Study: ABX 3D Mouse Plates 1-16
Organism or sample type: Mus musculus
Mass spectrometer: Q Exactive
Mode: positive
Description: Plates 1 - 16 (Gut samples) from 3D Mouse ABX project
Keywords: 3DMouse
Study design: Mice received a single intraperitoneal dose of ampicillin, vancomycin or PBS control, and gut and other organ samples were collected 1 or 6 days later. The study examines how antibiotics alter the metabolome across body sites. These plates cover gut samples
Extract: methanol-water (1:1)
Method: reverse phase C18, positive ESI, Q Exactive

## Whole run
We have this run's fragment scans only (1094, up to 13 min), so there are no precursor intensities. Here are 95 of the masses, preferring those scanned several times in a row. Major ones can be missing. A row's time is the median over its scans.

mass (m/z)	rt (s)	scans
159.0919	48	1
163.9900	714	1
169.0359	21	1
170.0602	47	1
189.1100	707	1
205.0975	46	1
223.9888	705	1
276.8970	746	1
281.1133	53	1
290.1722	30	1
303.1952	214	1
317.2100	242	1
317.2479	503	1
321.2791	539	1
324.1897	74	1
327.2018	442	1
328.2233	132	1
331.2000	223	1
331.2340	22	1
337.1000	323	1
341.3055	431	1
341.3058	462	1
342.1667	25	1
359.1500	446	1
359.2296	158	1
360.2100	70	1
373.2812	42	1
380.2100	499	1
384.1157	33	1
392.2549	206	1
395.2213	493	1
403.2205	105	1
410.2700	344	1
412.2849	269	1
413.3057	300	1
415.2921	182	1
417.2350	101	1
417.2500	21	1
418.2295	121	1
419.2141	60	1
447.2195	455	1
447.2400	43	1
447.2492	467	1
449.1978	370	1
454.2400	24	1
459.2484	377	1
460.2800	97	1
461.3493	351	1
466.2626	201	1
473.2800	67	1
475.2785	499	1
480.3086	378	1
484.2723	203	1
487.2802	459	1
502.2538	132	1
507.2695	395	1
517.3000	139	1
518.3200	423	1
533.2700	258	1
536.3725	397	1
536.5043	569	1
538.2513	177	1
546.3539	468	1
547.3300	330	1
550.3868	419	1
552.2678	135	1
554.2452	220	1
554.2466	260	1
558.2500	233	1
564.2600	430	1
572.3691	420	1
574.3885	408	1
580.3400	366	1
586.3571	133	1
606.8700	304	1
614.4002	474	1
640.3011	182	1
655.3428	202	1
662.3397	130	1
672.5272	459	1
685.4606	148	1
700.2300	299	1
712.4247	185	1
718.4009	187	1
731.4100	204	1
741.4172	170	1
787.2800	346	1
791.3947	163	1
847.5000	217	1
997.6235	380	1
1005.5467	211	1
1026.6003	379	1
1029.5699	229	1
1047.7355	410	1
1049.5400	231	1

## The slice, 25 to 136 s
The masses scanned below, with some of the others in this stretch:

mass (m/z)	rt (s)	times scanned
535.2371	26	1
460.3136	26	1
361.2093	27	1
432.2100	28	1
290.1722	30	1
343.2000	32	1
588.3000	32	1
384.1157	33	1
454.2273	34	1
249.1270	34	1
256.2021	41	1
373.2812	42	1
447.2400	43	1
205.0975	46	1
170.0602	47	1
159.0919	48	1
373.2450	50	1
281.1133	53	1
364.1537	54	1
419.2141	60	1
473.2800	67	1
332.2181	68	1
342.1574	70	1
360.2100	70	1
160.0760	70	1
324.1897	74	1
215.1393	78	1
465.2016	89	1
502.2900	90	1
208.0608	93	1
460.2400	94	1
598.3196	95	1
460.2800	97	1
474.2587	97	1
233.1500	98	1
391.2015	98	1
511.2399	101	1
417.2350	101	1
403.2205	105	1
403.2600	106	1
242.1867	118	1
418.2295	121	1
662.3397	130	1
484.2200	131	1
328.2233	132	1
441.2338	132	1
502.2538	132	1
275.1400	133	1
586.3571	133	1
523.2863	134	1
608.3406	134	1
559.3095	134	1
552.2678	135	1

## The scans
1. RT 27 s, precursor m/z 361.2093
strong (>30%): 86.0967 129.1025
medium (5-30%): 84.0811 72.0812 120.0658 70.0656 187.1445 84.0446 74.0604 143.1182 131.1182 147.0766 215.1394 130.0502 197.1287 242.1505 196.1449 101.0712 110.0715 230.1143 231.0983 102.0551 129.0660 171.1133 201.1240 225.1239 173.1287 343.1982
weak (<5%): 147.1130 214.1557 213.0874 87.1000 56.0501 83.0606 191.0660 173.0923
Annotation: Tentatively Leu-Gln-Thr, CC(C)CC(N)C(=O)NC(CCC(N)=O)C(=O)NC(C(=O)O)C(C)O or a related isomer (C15H28N4O6, [M+H]+).
Structure candidates for C15H28N4O6 [M+H]+, most likely first: Leu-Gln-Thr, CC(C)CC(N)C(=O)NC(CCC(N)=O)C(=O)NC(C(=O)O)C(C)O: 0.33; Leu-Thr-Gln, CC(C)CC(N)C(=O)NC(C(=O)NC(CCC(N)=O)C(=O)O)C(C)O: 0.05; Ile-Gln-Thr, CCC(C)C(N)C(=O)NC(CCC(N)=O)C(=O)NC(C(=O)O)C(C)O: 0.05; none of these: 0.57
Annotated peaks: 343.1982: C15H27N4O5+ (loss of H2O); 242.1505: C11H20N3O3+; 231.0983: C9H15N2O5+; 230.1143: C9H16N3O4+; 225.1239: C11H17N2O3+; 215.1394: C10H19N2O3+; 214.1557: C10H20N3O2+; 213.0874: C9H13N2O4+; 201.1240: C9H17N2O3+; 197.1287: C10H17N2O2+; 196.1449: C10H18N3O+; 191.0660: C6H11N2O5+; 187.1445: C9H19N2O2+; 173.1287: C8H17N2O2+; 173.0923: C7H13N2O3+; 171.1133: C8H15N2O2+; 147.1130: C6H15N2O2+; 147.0766: C5H11N2O3+; 143.1182: C7H15N2O+; 131.1182: C6H15N2O+; 130.0502: C5H8NO3+; 129.0660: C5H9N2O2+; 120.0658: C4H10NO3+; 110.0715: C5H8N3+; 102.0551: C4H8NO2+; 101.0712: C4H9N2O+; 86.0967: C5H12N+; 84.0811: C5H10N+; 84.0446: C4H6NO+; 83.0606: C4H7N2+; 74.0604: C3H8NO+; 72.0812: C4H10N+; 70.0656: C4H8N+; 56.0501: C3H6N+

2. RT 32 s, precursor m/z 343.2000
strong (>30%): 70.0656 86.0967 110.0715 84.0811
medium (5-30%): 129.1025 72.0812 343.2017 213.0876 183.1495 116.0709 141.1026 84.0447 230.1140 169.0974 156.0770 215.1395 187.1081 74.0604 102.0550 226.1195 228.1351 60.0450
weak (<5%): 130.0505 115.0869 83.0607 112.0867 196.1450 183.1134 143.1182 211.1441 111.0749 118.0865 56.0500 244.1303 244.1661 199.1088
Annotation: Comes out with scan 1, and the two masses fit one molecule, C15H28N4O6, as [M+H]+ there and [M+H-H2O]+ here. Without that clue: The ion is C16H23N8O+. Possibly formed in the source.
Annotated peaks: 343.2017: precursor; 183.1495: C10H19N2O+; 141.1026: C7H13N2O+; 115.0869: C5H11N2O+; 110.0715: C5H8N3+; 86.0967: C5H12N+; 84.0811: C5H10N+; 84.0447: C4H6NO+; 83.0607: C4H7N2+; 74.0604: C3H8NO+; 72.0812: C4H10N+; 70.0656: C4H8N+; 60.0450: C2H6NO+

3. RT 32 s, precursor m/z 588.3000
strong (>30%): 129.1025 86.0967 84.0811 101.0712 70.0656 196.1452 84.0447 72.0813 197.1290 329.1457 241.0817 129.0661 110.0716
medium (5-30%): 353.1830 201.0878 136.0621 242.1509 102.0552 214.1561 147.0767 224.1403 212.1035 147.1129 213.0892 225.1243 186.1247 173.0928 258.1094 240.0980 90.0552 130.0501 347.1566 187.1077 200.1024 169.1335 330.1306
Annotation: Likely formula C24H41N7O10 ([M+H]+, ion C24H42N7O10+). Likely class: Polypeptides.
Annotated peaks: 353.1830: C16H25N4O5+; 347.1566: C13H23N4O7+; 330.1306: C13H20N3O7+; 242.1509: C11H20N3O3+; 241.0817: C10H13N2O5+; 240.0980: C10H14N3O4+; 225.1243: C11H17N2O3+; 224.1403: C11H18N3O2+; 214.1561: C10H20N3O2+; 213.0892: C10H9N6+; 212.1035: C9H14N3O3+; 201.0878: C8H13N2O4+; 197.1290: C10H17N2O2+; 196.1452: C10H18N3O+; 187.1077: C8H15N2O3+; 186.1247: C8H16N3O2+; 173.0928: C7H13N2O3+; 169.1335: C9H17N2O+; 147.1129: C6H15N2O2+; 147.0767: C5H11N2O3+; 136.0621: C5H6N5+; 130.0501: C5H8NO3+; 129.0661: C5H9N2O2+; 110.0716: C5H8N3+; 102.0552: C4H8NO2+; 101.0712: C4H9N2O+; 90.0552: C3H8NO2+; 86.0967: C5H12N+; 84.0811: C5H10N+; 84.0447: C4H6NO+; 72.0813: C4H10N+; 70.0656: C4H8N+

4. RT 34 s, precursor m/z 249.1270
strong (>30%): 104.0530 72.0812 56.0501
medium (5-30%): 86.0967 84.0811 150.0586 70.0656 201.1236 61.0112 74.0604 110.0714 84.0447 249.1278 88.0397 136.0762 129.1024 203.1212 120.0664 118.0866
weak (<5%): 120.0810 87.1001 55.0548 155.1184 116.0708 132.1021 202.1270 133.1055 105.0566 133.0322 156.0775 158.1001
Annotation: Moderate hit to met-val, CSCCC(N)C(=O)NC(C(=O)O)C(C)C; C10H20N2O3S as [M+H]+. The formula is firmer than the structure.
Annotated peaks: 249.1278: precursor; 203.1212: C9H19N2OS+ (loss of CH2O2); 201.1236: C9H17N2O3+ (loss of CH4S); 158.1001: C8H16NS+ (loss of C2H5NO3); 155.1184: C8H15N2O+ (loss of C2H6O2S); 136.0762: C8H10NO+; 120.0810: C8H10N+; 118.0866: C5H12NO2+; 116.0708: C5H10NO2+; 104.0530: C4H10NS+; 86.0967: C5H12N+; 84.0811: C5H10N+; 84.0447: C4H6NO+; 74.0604: C3H8NO+; 72.0812: C4H10N+; 70.0656: C4H8N+; 61.0112: C2H5S+; 56.0501: C3H6N+; 55.0548: C4H7+

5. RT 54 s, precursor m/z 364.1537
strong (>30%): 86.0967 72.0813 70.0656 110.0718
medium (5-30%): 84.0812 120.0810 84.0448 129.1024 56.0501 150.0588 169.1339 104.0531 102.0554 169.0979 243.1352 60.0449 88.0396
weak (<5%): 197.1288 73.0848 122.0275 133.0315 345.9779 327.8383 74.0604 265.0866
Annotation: Likely formula C14H25N3O6S ([M+H]+, ion C14H26N3O6S+).
Annotated peaks: 265.0866: C9H17N2O5S+ (loss of C5H9NO); 243.1352: C11H19N2O4+; 197.1288: C10H17N2O2+; 169.1339: C9H17N2O+; 169.0979: C8H13N2O2+; 150.0588: C5H12NO2S+; 133.0315: C5H9O2S+; 122.0275: C3H8NO2S+; 120.0810: C8H10N+; 110.0718: C5H8N3+; 104.0531: C4H10NS+; 102.0554: C4H8NO2+; 88.0396: C3H6NO2+; 86.0967: C5H12N+; 84.0812: C5H10N+; 84.0448: C4H6NO+; 74.0604: C3H8NO+; 72.0813: C4H10N+; 70.0656: C4H8N+; 60.0449: C2H6NO+; 56.0501: C3H6N+

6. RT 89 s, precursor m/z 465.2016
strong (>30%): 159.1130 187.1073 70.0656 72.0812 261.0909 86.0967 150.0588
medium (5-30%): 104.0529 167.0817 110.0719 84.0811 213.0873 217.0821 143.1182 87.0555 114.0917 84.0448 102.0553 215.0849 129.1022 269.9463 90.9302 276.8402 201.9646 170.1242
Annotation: Likely formula C18H32N4O8S ([M+H]+, ion C18H33N4O8S+).
Structure candidates for C18H32N4O8S [M+H]+, most likely first: CSCCC(NC(=O)C(CCC(=O)O)NC(=O)C(NC(=O)C(N)CO)C(C)C)C(=O)O (in silico): 0.17; none of these: 0.83
Annotated peaks: 261.0909: C10H17N2O4S+; 217.0821: C8H13N2O5+; 215.0849: C9H15N2O2S+; 213.0873: C9H13N2O4+; 187.1073: C8H15N2O3+; 167.0817: C8H11N2O2+; 159.1130: C7H15N2O2+; 150.0588: C5H12NO2S+; 143.1182: C7H15N2O+; 114.0917: C6H12NO+; 110.0719: C5H8N3+; 104.0529: C4H10NS+; 102.0553: C4H8NO2+; 87.0555: C3H7N2O+; 86.0967: C5H12N+; 84.0811: C5H10N+; 84.0448: C4H6NO+; 72.0812: C4H10N+; 70.0656: C4H8N+

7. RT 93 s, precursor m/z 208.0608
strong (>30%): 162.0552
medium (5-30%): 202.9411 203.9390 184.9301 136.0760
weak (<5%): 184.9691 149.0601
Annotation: Likely formula C10H9NO4 ([M+H]+, ion C10H10NO4+).
Annotated peaks: 162.0552: C9H8NO2+ (loss of CH2O2); 136.0760: C8H10NO+ (loss of C2O3)

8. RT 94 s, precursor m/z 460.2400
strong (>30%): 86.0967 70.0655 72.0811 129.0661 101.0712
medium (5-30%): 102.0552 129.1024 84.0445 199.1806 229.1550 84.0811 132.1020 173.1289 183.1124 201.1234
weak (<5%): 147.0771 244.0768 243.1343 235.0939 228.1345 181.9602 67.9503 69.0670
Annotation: The ion is C19H34N5O8+.
Annotated peaks: 244.0768: C17H10NO+; 243.1343: C11H19N2O4+; 235.0939: C8H15N2O6+; 229.1550: C11H21N2O3+; 228.1345: C10H18N3O3+; 201.1234: C9H17N2O3+; 199.1806: C11H23N2O+; 183.1124: C9H15N2O2+; 173.1289: C8H17N2O2+; 147.0771: C5H11N2O3+; 132.1020: C6H14NO2+; 129.0661: C5H9N2O2+; 102.0552: C4H8NO2+; 101.0712: C4H9N2O+; 86.0967: C5H12N+; 84.0811: C5H10N+; 84.0445: C4H6NO+; 72.0811: C4H10N+; 70.0655: C4H8N+

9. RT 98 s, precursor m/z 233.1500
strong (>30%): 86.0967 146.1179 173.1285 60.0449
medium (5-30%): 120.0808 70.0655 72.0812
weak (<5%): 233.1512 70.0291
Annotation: Likely formula C10H20N2O4 ([M+H]+, ion C10H21N2O4+).
Structure candidates for C10H20N2O4 [M+H]+, most likely first: CCC(C)C(NC(=O)C(N)CO)C(=O)OC (in silico): 0.12; none of these: 0.88
Annotated peaks: 233.1512: precursor; 173.1285: C8H17N2O2+ (loss of C2H4O2); 146.1179: C7H16NO2+ (loss of C3H5NO2); 120.0808: C8H10N+; 86.0967: C5H12N+; 72.0812: C4H10N+; 70.0655: C4H8N+; 60.0449: C2H6NO+

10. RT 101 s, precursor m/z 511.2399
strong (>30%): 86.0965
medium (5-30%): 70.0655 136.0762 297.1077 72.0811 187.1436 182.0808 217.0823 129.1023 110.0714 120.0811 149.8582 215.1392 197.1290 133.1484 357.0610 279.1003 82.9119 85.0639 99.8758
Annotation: Likely formula C23H34N4O9 ([M+H]+, ion C23H35N4O9+).
Structure candidates for C23H34N4O9 [M+H]+, most likely first: CC(C)CC(N)C(=O)NC(C(=O)NC(CC(=O)O)C(=O)NC(Cc1ccc(O)cc1)C(=O)O)C(C)O (in silico): 0.15; CCC(C)C(N)C(=O)NC(C(=O)NC(CC(=O)O)C(=O)NC(Cc1ccc(O)cc1)C(=O)O)C(C)O (in silico): 0.03; none of these: 0.82
Annotated peaks: 297.1077: C13H17N2O6+; 217.0823: C8H13N2O5+; 215.1392: C10H19N2O3+; 197.1290: C10H17N2O2+; 187.1436: C9H19N2O2+; 182.0808: C9H12NO3+; 136.0762: C8H10NO+; 120.0811: C8H10N+; 110.0714: C5H8N3+; 86.0965: C5H12N+; 72.0811: C4H10N+; 70.0655: C4H8N+

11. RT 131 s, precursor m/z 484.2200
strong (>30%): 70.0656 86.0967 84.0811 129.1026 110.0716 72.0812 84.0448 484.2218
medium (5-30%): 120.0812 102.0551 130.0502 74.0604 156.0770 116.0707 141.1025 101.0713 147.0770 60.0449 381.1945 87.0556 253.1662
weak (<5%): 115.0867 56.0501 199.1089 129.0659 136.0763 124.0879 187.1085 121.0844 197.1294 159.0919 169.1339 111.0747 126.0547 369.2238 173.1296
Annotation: Formula candidates: C24H30N5O6+, score 0.17. Low-mass fragments fit 156.0770 C6H10N3O2+, 147.0770 C5H11N2O3+, 141.1025 C7H13N2O+, 130.0502 C5H8NO3+, 120.0812 C8H10N+, 116.0707 C5H10NO2+, 110.0716 C5H8N3+, 102.0551 C4H8NO2+, 101.0713 C4H9N2O+, 87.0556 C3H7N2O+, 86.0967 C5H12N+, 84.0811 C5H10N+, 84.0448 C4H6NO+, 74.0604 C3H8NO+, 72.0812 C4H10N+, 70.0656 C4H8N+, 60.0449 C2H6NO+. Often a marker: 120.0812 (phenylalanine immonium), 110.0716 (histidine immonium), 86.0967 (leucine or isoleucine immonium); isomers are possible.

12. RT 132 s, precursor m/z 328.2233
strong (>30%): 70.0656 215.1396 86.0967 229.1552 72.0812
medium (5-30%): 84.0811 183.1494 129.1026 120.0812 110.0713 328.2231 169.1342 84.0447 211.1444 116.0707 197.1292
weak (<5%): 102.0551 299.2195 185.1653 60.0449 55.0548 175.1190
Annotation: Likely formula C16H29N3O4 ([M+H]+, ion C16H30N3O4+).
Structure candidates for C16H29N3O4 [M+H]+, most likely first: Ile-Pro-Val, CCC(C)C(N)C(=O)N1CCCC1C(=O)NC(C(=O)O)C(C)C: 0.28; Leu-Pro-Val, CC(C)CC(N)C(=O)N1CCCC1C(=O)NC(C(=O)O)C(C)C: 0.10; CCC(C)C(NC(=O)C1CCCN1C(=O)C(N)C(C)C)C(=O)O: 0.03; none of these: 0.59
Annotated peaks: 328.2231: precursor; 229.1552: C11H21N2O3+ (loss of C5H9NO); 215.1396: C10H19N2O3+; 211.1444: C11H19N2O2+; 197.1292: C10H17N2O2+; 183.1494: C10H19N2O+; 169.1342: C9H17N2O+; 120.0812: C8H10N+; 116.0707: C5H10NO2+; 110.0713: C5H8N3+; 86.0967: C5H12N+; 84.0811: C5H10N+; 84.0447: C4H6NO+; 72.0812: C4H10N+; 70.0656: C4H8N+

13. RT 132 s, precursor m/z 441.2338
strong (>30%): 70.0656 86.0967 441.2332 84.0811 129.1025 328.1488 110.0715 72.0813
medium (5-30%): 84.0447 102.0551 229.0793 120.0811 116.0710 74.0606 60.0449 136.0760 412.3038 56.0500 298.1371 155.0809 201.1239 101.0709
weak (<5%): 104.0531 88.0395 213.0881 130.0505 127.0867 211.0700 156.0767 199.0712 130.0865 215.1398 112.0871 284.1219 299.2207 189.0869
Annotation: Ion formula probably C18H34N4NaO7+.
Annotated peaks: 441.2332: precursor; 328.1488: C12H23N3NaO6+; 298.1371: C11H21N3NaO5+; 211.0700: C7H12N2NaO4+; 201.1239: C9H17N2O3+; 199.0712: C8H11N2O4+; 156.0767: C6H10N3O2+; 155.0809: C7H11N2O2+; 136.0760: C8H10NO+; 130.0505: C5H8NO3+; 127.0867: C6H11N2O+; 120.0811: C8H10N+; 116.0710: C5H10NO2+; 110.0715: C5H8N3+; 102.0551: C4H8NO2+; 101.0709: C4H9N2O+; 88.0395: C3H6NO2+; 86.0967: C5H12N+; 84.0811: C5H10N+; 84.0447: C4H6NO+; 74.0606: C3H8NO+; 72.0813: C4H10N+; 70.0656: C4H8N+; 60.0449: C2H6NO+; 56.0500: C3H6N+

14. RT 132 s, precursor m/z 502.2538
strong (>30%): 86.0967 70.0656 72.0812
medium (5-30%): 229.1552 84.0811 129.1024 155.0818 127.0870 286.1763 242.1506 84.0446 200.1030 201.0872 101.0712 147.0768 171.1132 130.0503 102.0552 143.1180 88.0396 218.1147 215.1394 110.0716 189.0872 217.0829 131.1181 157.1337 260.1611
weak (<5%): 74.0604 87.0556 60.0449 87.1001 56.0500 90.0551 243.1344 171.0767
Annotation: Likely formula C21H35N5O9 ([M+H]+, ion C21H36N5O9+).
Annotated peaks: 286.1763: C13H24N3O4+; 260.1611: C11H22N3O4+; 242.1506: C11H20N3O3+; 229.1552: C11H21N2O3+; 218.1147: C8H16N3O4+; 217.0829: C8H13N2O5+; 215.1394: C10H19N2O3+; 201.0872: C8H13N2O4+; 200.1030: C8H14N3O3+; 189.0872: C7H13N2O4+; 171.1132: C8H15N2O2+; 157.1337: C8H17N2O+; 155.0818: C7H11N2O2+; 147.0768: C5H11N2O3+; 143.1180: C7H15N2O+; 131.1181: C6H15N2O+; 130.0503: C5H8NO3+; 127.0870: C6H11N2O+; 110.0716: C5H8N3+; 102.0552: C4H8NO2+; 101.0712: C4H9N2O+; 88.0396: C3H6NO2+; 87.0556: C3H7N2O+; 86.0967: C5H12N+; 84.0811: C5H10N+; 84.0446: C4H6NO+; 74.0604: C3H8NO+; 72.0812: C4H10N+; 70.0656: C4H8N+; 60.0449: C2H6NO+

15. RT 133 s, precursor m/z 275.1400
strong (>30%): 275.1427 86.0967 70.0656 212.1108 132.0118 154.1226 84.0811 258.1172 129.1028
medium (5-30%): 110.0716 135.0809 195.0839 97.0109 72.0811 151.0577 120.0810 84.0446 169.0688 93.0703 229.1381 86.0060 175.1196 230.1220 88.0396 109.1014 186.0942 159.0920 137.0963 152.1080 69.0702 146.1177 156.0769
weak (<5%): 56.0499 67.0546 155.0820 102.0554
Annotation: Low-mass fragments fit 159.0920 C10H11N2+, 155.0820 C7H11N2O2+, 152.1080 C9H14NO+, 137.0963 C9H13O+, 135.0809 C9H11O+, 120.0810 C8H10N+, 110.0716 C5H8N3+, 109.1014 C8H13+, 102.0554 C4H8NO2+, 93.0703 C7H9+, 88.0396 C3H6NO2+, 86.0967 C5H12N+, 84.0811 C5H10N+, 84.0446 C4H6NO+, 72.0811 C4H10N+, 70.0656 C4H8N+, 69.0702 C5H9+, 67.0546 C5H7+, 56.0499 C3H6N+. Often a marker: 120.0810 (phenylalanine immonium), 110.0716 (histidine immonium), 86.0967 (leucine or isoleucine immonium); isomers are possible.

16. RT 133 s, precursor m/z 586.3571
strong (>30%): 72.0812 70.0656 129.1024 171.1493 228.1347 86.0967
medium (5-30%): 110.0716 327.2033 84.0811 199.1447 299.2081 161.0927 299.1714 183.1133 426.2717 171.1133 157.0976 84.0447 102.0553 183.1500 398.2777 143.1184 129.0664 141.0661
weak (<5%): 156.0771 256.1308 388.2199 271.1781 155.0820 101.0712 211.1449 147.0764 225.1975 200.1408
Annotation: Ion formula probably C26H48N7O8+.
Annotated peaks: 426.2717: C20H36N5O5+; 398.2777: C19H36N5O4+; 299.2081: C14H27N4O3+; 228.1347: C10H18N3O3+; 199.1447: C10H19N2O2+; 183.1500: C10H19N2O+; 183.1133: C9H15N2O2+; 171.1493: C9H19N2O+; 171.1133: C8H15N2O2+; 161.0927: C6H13N2O3+; 157.0976: C7H13N2O2+; 143.1184: C7H15N2O+; 141.0661: C6H9N2O2+; 129.0664: C5H9N2O2+; 110.0716: C5H8N3+; 102.0553: C4H8NO2+; 86.0967: C5H12N+; 84.0811: C5H10N+; 84.0447: C4H6NO+; 72.0812: C4H10N+; 70.0656: C4H8N+

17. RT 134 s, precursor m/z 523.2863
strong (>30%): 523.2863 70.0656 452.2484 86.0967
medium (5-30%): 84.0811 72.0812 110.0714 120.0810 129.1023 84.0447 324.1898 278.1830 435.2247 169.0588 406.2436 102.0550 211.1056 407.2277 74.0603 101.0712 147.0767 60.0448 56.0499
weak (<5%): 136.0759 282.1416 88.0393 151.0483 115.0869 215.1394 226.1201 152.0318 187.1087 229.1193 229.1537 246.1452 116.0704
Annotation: Likely formula C22H40N6O7 ([M+Na]+, ion C22H40N6NaO7+).
Annotated peaks: 523.2863: precursor; 452.2484: C19H35N5NaO6+ (loss of C3H5NO); 435.2247: C21H31N4O6+; 407.2277: C18H32N4NaO5+; 406.2436: C18H33N5NaO4+; 282.1416: C8H20N5O6+; 278.1830: C10H24N5O4+; 215.1394: C10H19N2O3+; 211.1056: C8H16N2NaO3+; 169.0588: C5H10N2NaO3+; 151.0483: C5H8N2NaO2+; 147.0767: C5H11N2O3+; 136.0759: C8H10NO+; 120.0810: C8H10N+; 115.0869: C5H11N2O+; 110.0714: C5H8N3+; 102.0550: C4H8NO2+; 101.0712: C4H9N2O+; 88.0393: C3H6NO2+; 86.0967: C5H12N+; 84.0811: C5H10N+; 84.0447: C4H6NO+; 74.0603: C3H8NO+; 72.0812: C4H10N+; 70.0656: C4H8N+; 60.0448: C2H6NO+; 56.0499: C3H6N+

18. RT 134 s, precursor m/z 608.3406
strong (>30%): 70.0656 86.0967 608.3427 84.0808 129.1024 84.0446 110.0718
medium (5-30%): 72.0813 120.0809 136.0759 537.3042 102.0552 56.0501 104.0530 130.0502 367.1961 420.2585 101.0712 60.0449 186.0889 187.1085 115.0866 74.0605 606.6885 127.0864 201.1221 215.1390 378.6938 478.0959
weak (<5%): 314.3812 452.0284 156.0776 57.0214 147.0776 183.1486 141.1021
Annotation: Ion formula probably C26H47N7NaO8+. This scan alone may not settle the call.
Annotated peaks: 608.3427: precursor; 367.1961: C15H28N4NaO5+; 215.1390: C10H19N2O3+; 201.1221: C7H18N2NaO3+; 187.1085: C8H15N2O3+; 186.0889: C10H13NNaO+; 156.0776: C6H10N3O2+; 141.1021: C7H13N2O+; 136.0759: C8H10NO+; 130.0502: C5H8NO3+; 127.0864: C6H11N2O+; 120.0809: C8H10N+; 115.0866: C5H11N2O+; 110.0718: C5H8N3+; 102.0552: C4H8NO2+; 101.0712: C4H9N2O+; 86.0967: C5H12N+; 84.0808: C5H10N+; 84.0446: C4H6NO+; 74.0605: C3H8NO+; 72.0813: C4H10N+; 70.0656: C4H8N+; 60.0449: C2H6NO+; 56.0501: C3H6N+

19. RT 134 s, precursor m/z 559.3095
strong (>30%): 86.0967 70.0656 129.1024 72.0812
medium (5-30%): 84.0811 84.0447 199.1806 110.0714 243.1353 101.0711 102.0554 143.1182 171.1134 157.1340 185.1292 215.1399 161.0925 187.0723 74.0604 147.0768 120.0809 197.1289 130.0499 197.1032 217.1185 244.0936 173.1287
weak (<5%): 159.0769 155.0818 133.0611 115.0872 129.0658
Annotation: Ion formula probably C24H43N6O9+. This scan alone may not settle the call.
Annotated peaks: 244.0936: C9H14N3O5+; 217.1185: C9H17N2O4+; 215.1399: C10H19N2O3+; 199.1806: C11H23N2O+; 197.1289: C10H17N2O2+; 185.1292: C9H17N2O2+; 173.1287: C8H17N2O2+; 171.1134: C8H15N2O2+; 161.0925: C6H13N2O3+; 159.0769: C6H11N2O3+; 157.1340: C8H17N2O+; 155.0818: C7H11N2O2+; 147.0768: C5H11N2O3+; 143.1182: C7H15N2O+; 133.0611: C4H9N2O3+; 130.0499: C5H8NO3+; 120.0809: C8H10N+; 115.0872: C5H11N2O+; 110.0714: C5H8N3+; 102.0554: C4H8NO2+; 101.0711: C4H9N2O+; 86.0967: C5H12N+; 84.0811: C5H10N+; 84.0447: C4H6NO+; 74.0604: C3H8NO+; 72.0812: C4H10N+; 70.0656: C4H8N+

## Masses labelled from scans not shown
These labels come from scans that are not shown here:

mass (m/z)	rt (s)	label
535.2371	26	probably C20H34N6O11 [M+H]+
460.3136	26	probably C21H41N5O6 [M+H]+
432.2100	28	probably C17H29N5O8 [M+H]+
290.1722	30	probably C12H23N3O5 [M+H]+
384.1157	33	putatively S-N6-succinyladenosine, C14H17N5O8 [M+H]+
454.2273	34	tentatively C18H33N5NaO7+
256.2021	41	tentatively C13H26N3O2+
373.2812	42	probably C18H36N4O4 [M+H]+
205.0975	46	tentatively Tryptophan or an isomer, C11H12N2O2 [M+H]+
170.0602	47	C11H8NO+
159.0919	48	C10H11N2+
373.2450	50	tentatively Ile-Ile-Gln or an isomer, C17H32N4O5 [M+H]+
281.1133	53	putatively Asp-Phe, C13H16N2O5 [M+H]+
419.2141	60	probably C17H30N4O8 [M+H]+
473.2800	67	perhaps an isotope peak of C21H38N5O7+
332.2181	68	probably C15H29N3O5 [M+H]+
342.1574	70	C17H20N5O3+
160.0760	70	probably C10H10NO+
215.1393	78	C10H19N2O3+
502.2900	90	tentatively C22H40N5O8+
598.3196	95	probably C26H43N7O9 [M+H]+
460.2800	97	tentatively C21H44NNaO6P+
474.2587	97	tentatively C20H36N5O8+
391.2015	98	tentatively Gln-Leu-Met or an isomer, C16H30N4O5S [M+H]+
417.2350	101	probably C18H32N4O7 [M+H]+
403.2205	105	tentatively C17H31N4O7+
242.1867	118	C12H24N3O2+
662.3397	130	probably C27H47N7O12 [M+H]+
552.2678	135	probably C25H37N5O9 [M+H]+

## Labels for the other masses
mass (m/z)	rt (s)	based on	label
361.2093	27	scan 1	tentatively Leu-Gln-Thr or an isomer, C15H28N4O6 [M+H]+
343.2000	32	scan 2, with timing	probably C16H23N8O+, though it may just be [M+H-H2O]+ of the molecule that gives 361.2093 (tentatively Leu-Gln-Thr or an isomer)
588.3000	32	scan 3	probably C24H41N7O10 [M+H]+
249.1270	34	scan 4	tentatively met-val or an isomer, C10H20N2O3S [M+H]+
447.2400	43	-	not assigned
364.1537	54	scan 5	probably C14H25N3O6S [M+H]+
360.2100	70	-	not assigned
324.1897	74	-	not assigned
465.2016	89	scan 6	probably C18H32N4O8S [M+H]+
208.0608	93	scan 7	probably C10H9NO4 [M+H]+
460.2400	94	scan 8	C19H34N5O8+
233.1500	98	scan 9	probably C10H20N2O4 [M+H]+
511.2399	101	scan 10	probably C23H34N4O9 [M+H]+
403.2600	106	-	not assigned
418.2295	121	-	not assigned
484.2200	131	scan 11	not assigned
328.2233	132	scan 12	probably C16H29N3O4 [M+H]+
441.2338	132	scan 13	tentatively C18H34N4NaO7+
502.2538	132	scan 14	probably C21H35N5O9 [M+H]+
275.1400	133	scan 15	not assigned
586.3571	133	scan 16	tentatively C26H48N7O8+
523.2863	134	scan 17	probably C22H40N6O7 [M+Na]+
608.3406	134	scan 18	tentatively C26H47N7NaO8+
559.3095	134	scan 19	tentatively C24H43N6O9+